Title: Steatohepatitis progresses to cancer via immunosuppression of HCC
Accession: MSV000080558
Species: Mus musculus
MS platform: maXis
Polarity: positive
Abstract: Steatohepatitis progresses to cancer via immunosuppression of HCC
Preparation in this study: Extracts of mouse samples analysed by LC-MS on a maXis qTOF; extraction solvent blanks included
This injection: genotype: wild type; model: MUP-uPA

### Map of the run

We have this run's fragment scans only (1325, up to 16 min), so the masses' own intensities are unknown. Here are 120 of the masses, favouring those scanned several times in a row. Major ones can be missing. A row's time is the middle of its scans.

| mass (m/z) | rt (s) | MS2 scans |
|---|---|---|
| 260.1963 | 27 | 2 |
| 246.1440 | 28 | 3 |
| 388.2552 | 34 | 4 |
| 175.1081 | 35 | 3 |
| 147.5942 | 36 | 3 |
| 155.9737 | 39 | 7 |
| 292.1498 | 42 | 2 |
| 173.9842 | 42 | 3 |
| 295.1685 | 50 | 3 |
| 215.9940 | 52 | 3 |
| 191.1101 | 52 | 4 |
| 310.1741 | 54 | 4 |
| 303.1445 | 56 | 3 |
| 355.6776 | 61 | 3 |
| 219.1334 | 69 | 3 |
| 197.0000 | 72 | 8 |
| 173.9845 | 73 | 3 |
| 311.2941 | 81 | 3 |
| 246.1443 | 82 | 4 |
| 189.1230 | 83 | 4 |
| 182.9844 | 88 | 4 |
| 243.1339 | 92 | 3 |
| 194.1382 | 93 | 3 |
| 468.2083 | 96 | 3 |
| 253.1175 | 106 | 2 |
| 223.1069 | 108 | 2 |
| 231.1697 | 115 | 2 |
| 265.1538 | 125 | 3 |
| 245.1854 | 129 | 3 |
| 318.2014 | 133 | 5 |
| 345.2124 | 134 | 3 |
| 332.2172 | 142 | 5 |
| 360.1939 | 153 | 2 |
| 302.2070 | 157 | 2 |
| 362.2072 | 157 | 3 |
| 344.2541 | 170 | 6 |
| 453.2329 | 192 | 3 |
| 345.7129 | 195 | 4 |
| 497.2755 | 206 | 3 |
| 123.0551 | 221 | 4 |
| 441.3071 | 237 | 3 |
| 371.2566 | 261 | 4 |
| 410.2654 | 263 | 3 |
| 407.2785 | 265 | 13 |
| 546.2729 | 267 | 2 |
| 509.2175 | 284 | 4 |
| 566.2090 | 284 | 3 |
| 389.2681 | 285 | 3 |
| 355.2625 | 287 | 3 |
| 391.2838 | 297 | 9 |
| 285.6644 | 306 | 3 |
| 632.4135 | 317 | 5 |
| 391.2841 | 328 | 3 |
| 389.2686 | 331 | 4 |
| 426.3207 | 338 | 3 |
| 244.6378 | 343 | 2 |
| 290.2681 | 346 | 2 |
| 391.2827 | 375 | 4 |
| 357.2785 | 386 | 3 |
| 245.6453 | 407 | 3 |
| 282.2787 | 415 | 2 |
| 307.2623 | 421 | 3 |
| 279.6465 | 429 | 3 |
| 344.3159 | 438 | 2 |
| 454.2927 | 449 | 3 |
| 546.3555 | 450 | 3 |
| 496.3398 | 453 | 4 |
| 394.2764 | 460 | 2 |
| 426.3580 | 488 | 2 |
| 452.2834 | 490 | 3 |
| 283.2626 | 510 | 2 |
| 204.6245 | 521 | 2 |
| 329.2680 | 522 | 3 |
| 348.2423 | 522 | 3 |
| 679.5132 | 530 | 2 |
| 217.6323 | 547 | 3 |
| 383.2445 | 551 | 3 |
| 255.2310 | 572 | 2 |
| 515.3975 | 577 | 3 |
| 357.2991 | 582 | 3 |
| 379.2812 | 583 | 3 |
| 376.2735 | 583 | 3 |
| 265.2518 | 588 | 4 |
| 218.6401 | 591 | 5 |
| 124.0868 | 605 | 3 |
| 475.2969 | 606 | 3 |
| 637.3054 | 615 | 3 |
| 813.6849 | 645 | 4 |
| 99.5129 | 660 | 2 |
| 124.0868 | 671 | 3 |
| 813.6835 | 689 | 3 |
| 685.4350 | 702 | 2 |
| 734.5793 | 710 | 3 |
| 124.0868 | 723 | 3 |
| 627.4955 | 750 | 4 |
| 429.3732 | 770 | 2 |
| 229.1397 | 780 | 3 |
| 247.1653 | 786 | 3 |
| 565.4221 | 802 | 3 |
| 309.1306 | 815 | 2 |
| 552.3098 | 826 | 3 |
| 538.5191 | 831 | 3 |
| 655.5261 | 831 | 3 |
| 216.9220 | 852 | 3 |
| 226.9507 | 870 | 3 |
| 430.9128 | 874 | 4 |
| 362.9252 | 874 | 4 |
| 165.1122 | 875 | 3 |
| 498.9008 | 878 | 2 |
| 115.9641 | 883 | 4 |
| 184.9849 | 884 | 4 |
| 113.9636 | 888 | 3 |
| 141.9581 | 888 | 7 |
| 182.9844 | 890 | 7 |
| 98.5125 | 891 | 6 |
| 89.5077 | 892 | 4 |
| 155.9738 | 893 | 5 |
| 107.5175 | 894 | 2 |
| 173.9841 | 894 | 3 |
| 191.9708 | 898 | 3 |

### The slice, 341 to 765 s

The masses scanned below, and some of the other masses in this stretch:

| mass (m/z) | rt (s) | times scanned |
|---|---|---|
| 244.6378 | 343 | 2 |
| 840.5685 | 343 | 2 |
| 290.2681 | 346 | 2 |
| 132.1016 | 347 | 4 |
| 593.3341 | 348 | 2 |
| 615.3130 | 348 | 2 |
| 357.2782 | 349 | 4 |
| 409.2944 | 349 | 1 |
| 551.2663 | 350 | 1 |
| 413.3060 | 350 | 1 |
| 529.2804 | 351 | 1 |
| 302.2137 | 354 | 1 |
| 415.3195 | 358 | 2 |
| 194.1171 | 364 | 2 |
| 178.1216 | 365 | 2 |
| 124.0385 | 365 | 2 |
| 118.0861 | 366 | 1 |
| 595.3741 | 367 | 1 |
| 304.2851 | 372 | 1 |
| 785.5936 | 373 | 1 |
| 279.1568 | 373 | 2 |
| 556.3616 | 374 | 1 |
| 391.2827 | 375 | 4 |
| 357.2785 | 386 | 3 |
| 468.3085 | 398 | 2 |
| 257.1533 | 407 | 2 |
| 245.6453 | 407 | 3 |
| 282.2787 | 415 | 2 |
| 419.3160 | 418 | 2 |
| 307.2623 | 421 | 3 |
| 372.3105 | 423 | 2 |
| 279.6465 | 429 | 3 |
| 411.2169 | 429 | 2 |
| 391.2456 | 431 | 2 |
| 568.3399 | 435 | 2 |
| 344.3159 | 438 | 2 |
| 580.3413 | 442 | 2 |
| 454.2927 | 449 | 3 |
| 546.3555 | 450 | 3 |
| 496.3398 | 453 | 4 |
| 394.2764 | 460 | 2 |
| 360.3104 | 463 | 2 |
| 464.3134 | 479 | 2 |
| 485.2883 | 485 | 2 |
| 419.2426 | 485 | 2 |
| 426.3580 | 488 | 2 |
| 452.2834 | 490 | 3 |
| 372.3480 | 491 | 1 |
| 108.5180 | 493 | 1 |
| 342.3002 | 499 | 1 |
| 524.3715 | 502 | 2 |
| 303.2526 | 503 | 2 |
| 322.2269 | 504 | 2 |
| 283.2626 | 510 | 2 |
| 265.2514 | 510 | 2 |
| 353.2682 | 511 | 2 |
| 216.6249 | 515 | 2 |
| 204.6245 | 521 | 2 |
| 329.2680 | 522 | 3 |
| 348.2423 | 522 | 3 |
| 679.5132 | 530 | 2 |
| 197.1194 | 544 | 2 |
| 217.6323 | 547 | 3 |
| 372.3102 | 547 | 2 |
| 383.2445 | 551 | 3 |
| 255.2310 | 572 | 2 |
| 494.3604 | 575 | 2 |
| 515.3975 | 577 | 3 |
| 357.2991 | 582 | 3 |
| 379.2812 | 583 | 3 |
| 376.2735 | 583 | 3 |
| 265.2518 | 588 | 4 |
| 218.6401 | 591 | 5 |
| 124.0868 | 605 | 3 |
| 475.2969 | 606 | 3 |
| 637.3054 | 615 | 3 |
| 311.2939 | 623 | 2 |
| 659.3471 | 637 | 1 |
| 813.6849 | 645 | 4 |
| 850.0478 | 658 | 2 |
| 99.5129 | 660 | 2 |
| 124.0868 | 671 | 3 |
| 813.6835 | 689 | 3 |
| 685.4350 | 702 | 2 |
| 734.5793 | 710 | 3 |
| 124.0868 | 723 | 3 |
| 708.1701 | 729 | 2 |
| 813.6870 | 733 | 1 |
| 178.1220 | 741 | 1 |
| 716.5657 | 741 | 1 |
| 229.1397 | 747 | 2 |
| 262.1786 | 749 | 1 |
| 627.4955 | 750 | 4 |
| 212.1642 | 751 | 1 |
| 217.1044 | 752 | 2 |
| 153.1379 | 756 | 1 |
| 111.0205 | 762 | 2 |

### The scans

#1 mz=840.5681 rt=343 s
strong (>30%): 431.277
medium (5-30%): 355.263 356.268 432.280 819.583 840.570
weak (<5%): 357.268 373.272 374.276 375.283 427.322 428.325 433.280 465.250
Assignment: Ion formula probably C48H80NaO10+. What was isolated is the M+1 isotope of that ion.

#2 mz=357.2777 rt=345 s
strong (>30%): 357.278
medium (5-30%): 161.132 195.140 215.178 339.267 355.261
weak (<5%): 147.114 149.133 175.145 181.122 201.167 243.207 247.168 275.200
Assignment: Composition C24H37O2+; not identified further.

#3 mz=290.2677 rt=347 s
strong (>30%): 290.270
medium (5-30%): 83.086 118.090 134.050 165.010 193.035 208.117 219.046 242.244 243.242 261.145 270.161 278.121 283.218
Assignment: Ion formula probably C16H36NO3+. This scan alone may not settle the call.

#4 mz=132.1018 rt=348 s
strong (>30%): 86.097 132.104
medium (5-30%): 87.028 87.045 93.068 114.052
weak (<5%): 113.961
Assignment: Precursor loses C2H7N to 87.045, CH2O2 to 86.097. Candidate ion formulas, none certain: C6H14NO2+, score 0.63. If right, neutral C6H13NO2, [M+H]+. Assuming C6H14NO2+: peaks explained: 87.045 C4H7O2+, 86.097 C5H12N+. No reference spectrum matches.

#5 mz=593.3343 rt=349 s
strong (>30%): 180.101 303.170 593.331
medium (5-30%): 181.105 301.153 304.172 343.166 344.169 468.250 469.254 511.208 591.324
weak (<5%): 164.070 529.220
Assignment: Likely formula C33H44N4O6 ([M+H]+, ion C33H45N4O6+). Class: Tetrapyrroles and derivatives.
Assigned peaks: 468.250 = C26H34N3O5+; 344.169 = C14H24N4O6+•; 343.166 = C19H23N2O4+; 303.170 = C17H23N2O3+; 301.153 = C17H21N2O3+; 180.101 = C10H14NO2+; 164.070 = C9H10NO2+
Ranked candidates for C33H44N4O6 [M+H]+: Urobilinogen, CCC1=C(C)C(Cc2[nH]c(Cc3[nH]c(CC4NC(=O)C(C)=C4CC)c(C)c3CCC(=O)O)c(CCC(=O)O)c2C)NC1=O, p=47%; CCC1=C(C)C(Cc2[nH]c(Cc3[nH]c(CC4NC(=O)C(CC)=C4C)c(C)c3CCC(=O)O)c(CCC(=O)O)c2C)NC1=O, p=14%; something else, p=39%

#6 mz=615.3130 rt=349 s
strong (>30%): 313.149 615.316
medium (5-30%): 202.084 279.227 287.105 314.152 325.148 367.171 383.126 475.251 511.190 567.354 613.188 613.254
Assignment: Ion formula probably C33H44N4NaO6+.
Assigned peaks: 615.316 = C33H44N4NaO6+ precursor; 383.126 = C23H20NaO4+; 325.148 = C12H22N4NaO5+; 287.105 = C20H15O2+; 279.227 = C13H31N2O4+; 202.084 = C10H13NNaO2+
Ranked candidates for C33H44N4O6 [M+Na]+: Urobilinogen, CCC1=C(C)C(Cc2[nH]c(Cc3[nH]c(CC4NC(=O)C(C)=C4CC)c(C)c3CCC(=O)O)c(CCC(=O)O)c2C)NC1=O, p=47%; something else, p=53%

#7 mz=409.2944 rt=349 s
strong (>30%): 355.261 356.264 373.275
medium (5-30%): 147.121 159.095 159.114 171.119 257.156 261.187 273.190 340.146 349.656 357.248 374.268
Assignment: Tentatively cholic acid, CC(CCC(=O)O)C1CCC2C3C(O)CC4CC(O)CCC4(C)C3CC(O)C12C or a related isomer (C24H40O5, [M+H]+).

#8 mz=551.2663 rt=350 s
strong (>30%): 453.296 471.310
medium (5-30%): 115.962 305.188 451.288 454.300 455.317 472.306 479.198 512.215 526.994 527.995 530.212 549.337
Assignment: Ion formula probably C27H44NaO8S+. This ion alone may not settle the call.
Assigned peaks: 471.310 = C27H44NaO5+; 453.296 = C27H42NaO4+

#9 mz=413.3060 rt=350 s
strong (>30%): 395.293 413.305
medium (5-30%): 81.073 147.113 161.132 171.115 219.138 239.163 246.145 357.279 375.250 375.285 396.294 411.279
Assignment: Composition C27H41O3+; not identified further. This scan alone may not settle the call.

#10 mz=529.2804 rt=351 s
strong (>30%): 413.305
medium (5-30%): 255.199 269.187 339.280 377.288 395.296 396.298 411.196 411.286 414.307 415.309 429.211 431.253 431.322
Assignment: Composition C27H45O8S+; not identified further.

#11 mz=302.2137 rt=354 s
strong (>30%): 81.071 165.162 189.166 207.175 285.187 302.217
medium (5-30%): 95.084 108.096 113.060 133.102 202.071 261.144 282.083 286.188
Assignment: Precursor loses NH3 to 285.187. Low-mass fragments fit 133.102 C10H13+, 113.060 C6H9O2+. No confident formula. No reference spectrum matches.

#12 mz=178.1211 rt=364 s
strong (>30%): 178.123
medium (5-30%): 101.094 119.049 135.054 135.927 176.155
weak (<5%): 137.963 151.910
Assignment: Composition C11H16NO+; not identified further. This scan alone may not settle the call.

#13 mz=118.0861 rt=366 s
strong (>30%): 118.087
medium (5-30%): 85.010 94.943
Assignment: Ion formula probably C5H12NO2+. This scan alone may not settle the call.

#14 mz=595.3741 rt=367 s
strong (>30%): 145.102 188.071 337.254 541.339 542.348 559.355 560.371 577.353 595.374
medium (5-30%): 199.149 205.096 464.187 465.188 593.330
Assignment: Ion formula probably C35H51N2O6+.

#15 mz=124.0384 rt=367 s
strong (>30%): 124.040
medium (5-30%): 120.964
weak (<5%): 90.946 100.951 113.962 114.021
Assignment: Composition C6H6NO2+; not identified further. This scan alone may not settle the call.

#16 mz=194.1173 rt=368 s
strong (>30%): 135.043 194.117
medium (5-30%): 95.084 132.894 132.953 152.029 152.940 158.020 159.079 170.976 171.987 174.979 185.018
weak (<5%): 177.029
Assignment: Ion formula probably C11H16NO2+.

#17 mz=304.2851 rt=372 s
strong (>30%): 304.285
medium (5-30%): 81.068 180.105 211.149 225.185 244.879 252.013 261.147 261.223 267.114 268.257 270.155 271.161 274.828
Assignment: Ion formula probably C17H38NO3+. This scan alone may not settle the call. Some main peaks are unassigned, so the spectrum may be mixed.

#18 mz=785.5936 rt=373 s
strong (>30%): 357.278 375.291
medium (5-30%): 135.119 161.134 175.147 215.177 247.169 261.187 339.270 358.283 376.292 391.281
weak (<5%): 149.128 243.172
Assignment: Composition C48H81O8+; not identified further. This scan alone may not settle the call.
Assigned peaks: 375.291 = C24H39O3+; 357.278 = C24H37O2+; 247.169 = C16H23O2+

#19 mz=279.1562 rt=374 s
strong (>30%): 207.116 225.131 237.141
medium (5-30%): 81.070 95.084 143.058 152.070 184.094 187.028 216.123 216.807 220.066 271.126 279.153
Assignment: Composition C14H24NaO4+; not identified further. This ion alone may not settle the call. Some main peaks are unassigned, so the spectrum may be mixed.

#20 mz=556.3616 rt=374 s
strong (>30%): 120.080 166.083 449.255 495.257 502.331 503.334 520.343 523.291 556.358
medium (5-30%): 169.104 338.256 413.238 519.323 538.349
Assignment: [M+H]+ of C33H49NO6; probably Phe-CA, CC(CCC(=O)NC(Cc1ccccc1)C(=O)O)C1CCC2C3C(O)CC4CC(O)CCC4(C)C3CC(O)C12C or a near isomer.

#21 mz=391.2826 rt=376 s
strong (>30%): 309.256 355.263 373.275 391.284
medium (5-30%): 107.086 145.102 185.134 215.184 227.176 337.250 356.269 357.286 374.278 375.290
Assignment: Composition C24H39O4+; not identified further. This scan alone may not settle the call.

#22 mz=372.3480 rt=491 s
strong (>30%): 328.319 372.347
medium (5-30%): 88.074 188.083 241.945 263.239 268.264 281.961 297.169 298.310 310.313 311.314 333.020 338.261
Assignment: Ion formula probably C22H46NO3+. This scan alone may not settle the call.

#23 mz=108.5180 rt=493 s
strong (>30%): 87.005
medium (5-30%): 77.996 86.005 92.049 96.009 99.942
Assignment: No confident formula. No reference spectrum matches.

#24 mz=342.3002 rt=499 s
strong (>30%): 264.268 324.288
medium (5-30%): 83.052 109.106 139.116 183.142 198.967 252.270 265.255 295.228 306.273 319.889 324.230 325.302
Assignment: A weak lead: Cer 20:1;O2, C20H39NO3, [M+H]+.
Assigned peaks: 324.288 = C20H38NO2+; 264.268 = C18H34N+; 252.270 = C17H34N+

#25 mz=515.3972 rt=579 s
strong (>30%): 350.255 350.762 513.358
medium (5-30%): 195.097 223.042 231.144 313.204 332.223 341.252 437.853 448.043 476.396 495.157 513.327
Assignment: No confident formula. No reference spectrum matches.

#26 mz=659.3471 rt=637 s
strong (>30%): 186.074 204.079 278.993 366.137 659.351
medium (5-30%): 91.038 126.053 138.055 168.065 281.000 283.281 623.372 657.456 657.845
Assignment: Precursor loses HCl to 623.372. Low-mass fragments fit 138.055 C7H8NO2+. No confident formula. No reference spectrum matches.

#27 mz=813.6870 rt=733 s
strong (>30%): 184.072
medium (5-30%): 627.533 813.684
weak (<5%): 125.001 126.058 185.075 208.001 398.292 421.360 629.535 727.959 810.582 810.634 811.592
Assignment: Composition C47H94N2O6P+; not identified further.

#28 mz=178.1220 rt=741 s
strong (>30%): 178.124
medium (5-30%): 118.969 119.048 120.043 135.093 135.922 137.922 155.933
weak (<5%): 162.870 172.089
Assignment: Likely formula C11H15NO ([M+H]+, ion C11H16NO+).

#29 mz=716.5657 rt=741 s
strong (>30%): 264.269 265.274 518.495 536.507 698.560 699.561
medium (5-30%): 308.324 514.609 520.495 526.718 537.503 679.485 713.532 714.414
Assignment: Likely the lipid HexCer 34:1;O3 (C40H77NO9, [M+H]+).

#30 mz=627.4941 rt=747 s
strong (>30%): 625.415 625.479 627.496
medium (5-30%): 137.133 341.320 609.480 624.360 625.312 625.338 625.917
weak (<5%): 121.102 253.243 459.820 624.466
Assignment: Ion formula probably C40H67O5+. This scan alone may not settle the call.

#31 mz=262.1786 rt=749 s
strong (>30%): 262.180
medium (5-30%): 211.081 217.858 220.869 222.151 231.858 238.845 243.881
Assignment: Ion formula probably C16H24NO2+. This scan alone may not settle the call.

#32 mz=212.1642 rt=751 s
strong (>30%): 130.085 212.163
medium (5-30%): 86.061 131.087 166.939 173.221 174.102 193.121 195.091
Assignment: Candidate ion formulas, none certain: C12H22NO2+, score 0.12. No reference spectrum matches.

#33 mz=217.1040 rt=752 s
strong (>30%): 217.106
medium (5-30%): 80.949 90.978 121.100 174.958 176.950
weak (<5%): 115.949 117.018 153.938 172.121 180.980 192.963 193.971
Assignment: Likely inorganic or metal-containing ion. This scan alone may not settle the call.

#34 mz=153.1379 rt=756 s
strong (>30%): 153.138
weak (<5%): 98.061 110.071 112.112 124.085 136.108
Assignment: Ion formula probably C9H17N2+.

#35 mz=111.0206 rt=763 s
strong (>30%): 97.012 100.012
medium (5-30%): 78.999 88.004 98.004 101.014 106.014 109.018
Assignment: Ion formula probably C2H8O3P+. This scan alone may not settle the call. Some main peaks are unassigned, so the spectrum may be mixed.

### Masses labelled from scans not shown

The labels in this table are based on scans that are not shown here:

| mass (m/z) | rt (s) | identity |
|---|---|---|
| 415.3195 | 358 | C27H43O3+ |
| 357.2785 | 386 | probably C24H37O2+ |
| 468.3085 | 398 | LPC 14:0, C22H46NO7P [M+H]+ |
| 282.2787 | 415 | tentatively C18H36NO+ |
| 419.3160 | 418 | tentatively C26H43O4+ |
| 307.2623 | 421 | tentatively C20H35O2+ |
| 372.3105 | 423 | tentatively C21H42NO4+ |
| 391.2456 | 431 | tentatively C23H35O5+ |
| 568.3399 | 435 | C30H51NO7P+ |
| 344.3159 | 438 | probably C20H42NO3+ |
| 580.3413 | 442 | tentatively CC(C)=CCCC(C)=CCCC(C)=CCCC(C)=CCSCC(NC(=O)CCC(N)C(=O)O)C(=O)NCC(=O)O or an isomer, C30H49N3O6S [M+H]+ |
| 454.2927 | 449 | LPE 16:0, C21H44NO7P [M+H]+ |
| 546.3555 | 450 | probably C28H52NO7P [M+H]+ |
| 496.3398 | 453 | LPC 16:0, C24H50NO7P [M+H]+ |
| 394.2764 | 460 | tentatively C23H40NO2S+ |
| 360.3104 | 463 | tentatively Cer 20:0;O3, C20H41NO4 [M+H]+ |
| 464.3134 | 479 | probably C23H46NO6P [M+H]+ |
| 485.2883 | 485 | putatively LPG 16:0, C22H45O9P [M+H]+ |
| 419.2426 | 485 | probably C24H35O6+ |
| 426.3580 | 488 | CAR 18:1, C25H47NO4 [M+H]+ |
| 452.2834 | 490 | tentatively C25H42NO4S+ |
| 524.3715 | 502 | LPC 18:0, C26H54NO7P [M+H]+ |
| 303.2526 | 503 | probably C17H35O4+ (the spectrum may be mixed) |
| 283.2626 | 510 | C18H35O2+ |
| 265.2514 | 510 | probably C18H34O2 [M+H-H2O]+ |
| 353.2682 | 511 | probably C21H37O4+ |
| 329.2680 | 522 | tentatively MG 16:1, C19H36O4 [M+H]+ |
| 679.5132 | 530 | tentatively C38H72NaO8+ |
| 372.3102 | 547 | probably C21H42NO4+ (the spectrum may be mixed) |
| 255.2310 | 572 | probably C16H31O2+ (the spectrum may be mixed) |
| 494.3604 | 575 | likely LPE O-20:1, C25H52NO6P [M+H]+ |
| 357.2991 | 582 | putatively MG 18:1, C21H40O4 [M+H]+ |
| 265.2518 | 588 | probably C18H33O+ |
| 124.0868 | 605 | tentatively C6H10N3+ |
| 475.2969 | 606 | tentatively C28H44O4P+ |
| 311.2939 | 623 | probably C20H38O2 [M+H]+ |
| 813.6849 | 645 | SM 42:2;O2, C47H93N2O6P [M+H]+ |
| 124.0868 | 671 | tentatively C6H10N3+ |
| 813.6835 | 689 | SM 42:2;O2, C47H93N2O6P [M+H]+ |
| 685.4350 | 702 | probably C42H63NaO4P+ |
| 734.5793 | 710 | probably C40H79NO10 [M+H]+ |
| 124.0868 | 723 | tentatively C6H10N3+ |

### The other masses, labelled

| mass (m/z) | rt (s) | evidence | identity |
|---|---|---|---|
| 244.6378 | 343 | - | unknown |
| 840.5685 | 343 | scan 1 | perhaps an isotope peak of C48H80NaO10+ |
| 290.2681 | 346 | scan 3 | tentatively C16H36NO3+ |
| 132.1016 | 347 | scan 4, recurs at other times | unknown (perhaps background, or a peak's tail) |
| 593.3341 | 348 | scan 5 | probably C33H44N4O6 [M+H]+ |
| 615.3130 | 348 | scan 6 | tentatively C33H44N4NaO6+ |
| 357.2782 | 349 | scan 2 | probably C24H37O2+ |
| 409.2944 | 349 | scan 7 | tentatively cholic acid or an isomer, C24H40O5 [M+H]+ |
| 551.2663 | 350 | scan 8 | tentatively C27H44NaO8S+ |
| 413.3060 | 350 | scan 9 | probably C27H41O3+ |
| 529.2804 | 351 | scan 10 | probably C27H45O8S+ |
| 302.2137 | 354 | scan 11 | unknown |
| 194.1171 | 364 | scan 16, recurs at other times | tentatively C11H16NO2+ (perhaps background, or a peak's tail) |
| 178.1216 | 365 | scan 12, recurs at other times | probably C11H16NO+ (perhaps background, or a peak's tail) |
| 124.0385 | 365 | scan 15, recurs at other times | probably C6H6NO2+ (perhaps background, or a peak's tail) |
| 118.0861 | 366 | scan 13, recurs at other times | tentatively C5H12NO2+ (perhaps background, or a peak's tail) |
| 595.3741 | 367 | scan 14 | tentatively C35H51N2O6+ |
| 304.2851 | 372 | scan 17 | tentatively C17H38NO3+ (the spectrum may be mixed) |
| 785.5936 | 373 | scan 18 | probably C48H81O8+ |
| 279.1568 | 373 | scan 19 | probably C14H24NaO4+ (the spectrum may be mixed) |
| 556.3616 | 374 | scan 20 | likely Phe-CA or an isomer, C33H49NO6 [M+H]+ |
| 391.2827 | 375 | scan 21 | probably C24H39O4+ |
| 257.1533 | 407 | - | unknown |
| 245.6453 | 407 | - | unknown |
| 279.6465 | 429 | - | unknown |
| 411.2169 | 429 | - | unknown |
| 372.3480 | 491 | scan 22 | tentatively C22H46NO3+ |
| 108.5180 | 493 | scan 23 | unknown |
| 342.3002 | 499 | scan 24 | tentatively Cer 20:1;O2, C20H39NO3 [M+H]+ |
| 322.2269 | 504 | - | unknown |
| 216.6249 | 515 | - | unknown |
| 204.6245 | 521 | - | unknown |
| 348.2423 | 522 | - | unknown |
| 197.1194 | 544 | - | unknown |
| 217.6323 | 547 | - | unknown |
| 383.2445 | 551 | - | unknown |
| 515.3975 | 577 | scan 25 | unknown |
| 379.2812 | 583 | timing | probably [M+Na]+ of the molecule that gives 357.2991 (putatively MG 18:1) |
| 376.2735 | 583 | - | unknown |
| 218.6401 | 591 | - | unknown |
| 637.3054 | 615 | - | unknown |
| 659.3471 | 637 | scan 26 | unknown |
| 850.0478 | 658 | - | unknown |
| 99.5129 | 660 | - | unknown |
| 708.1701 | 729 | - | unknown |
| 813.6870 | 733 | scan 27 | probably C47H94N2O6P+ |
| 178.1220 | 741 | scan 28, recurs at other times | probably C11H15NO [M+H]+ (perhaps background, or a peak's tail) |
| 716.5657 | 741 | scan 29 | likely HexCer 34:1;O3, C40H77NO9 [M+H]+ |
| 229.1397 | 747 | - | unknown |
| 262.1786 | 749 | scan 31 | tentatively C16H24NO2+ |
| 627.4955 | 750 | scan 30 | tentatively C40H67O5+ |
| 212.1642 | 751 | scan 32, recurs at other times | unknown (perhaps background, or a peak's tail) |
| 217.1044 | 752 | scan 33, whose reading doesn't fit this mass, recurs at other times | unknown (perhaps background, or a peak's tail) |
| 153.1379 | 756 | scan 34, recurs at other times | tentatively C9H17N2+ (perhaps background, or a peak's tail) |
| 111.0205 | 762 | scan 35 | tentatively C2H8O3P+ (the spectrum may be mixed) |

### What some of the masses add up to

- At 582 s, 2 masses probably come from one molecule, putatively MG 18:1 (C21H40O4): 357.2991 [M+H]+ and 379.2812 [M+Na]+.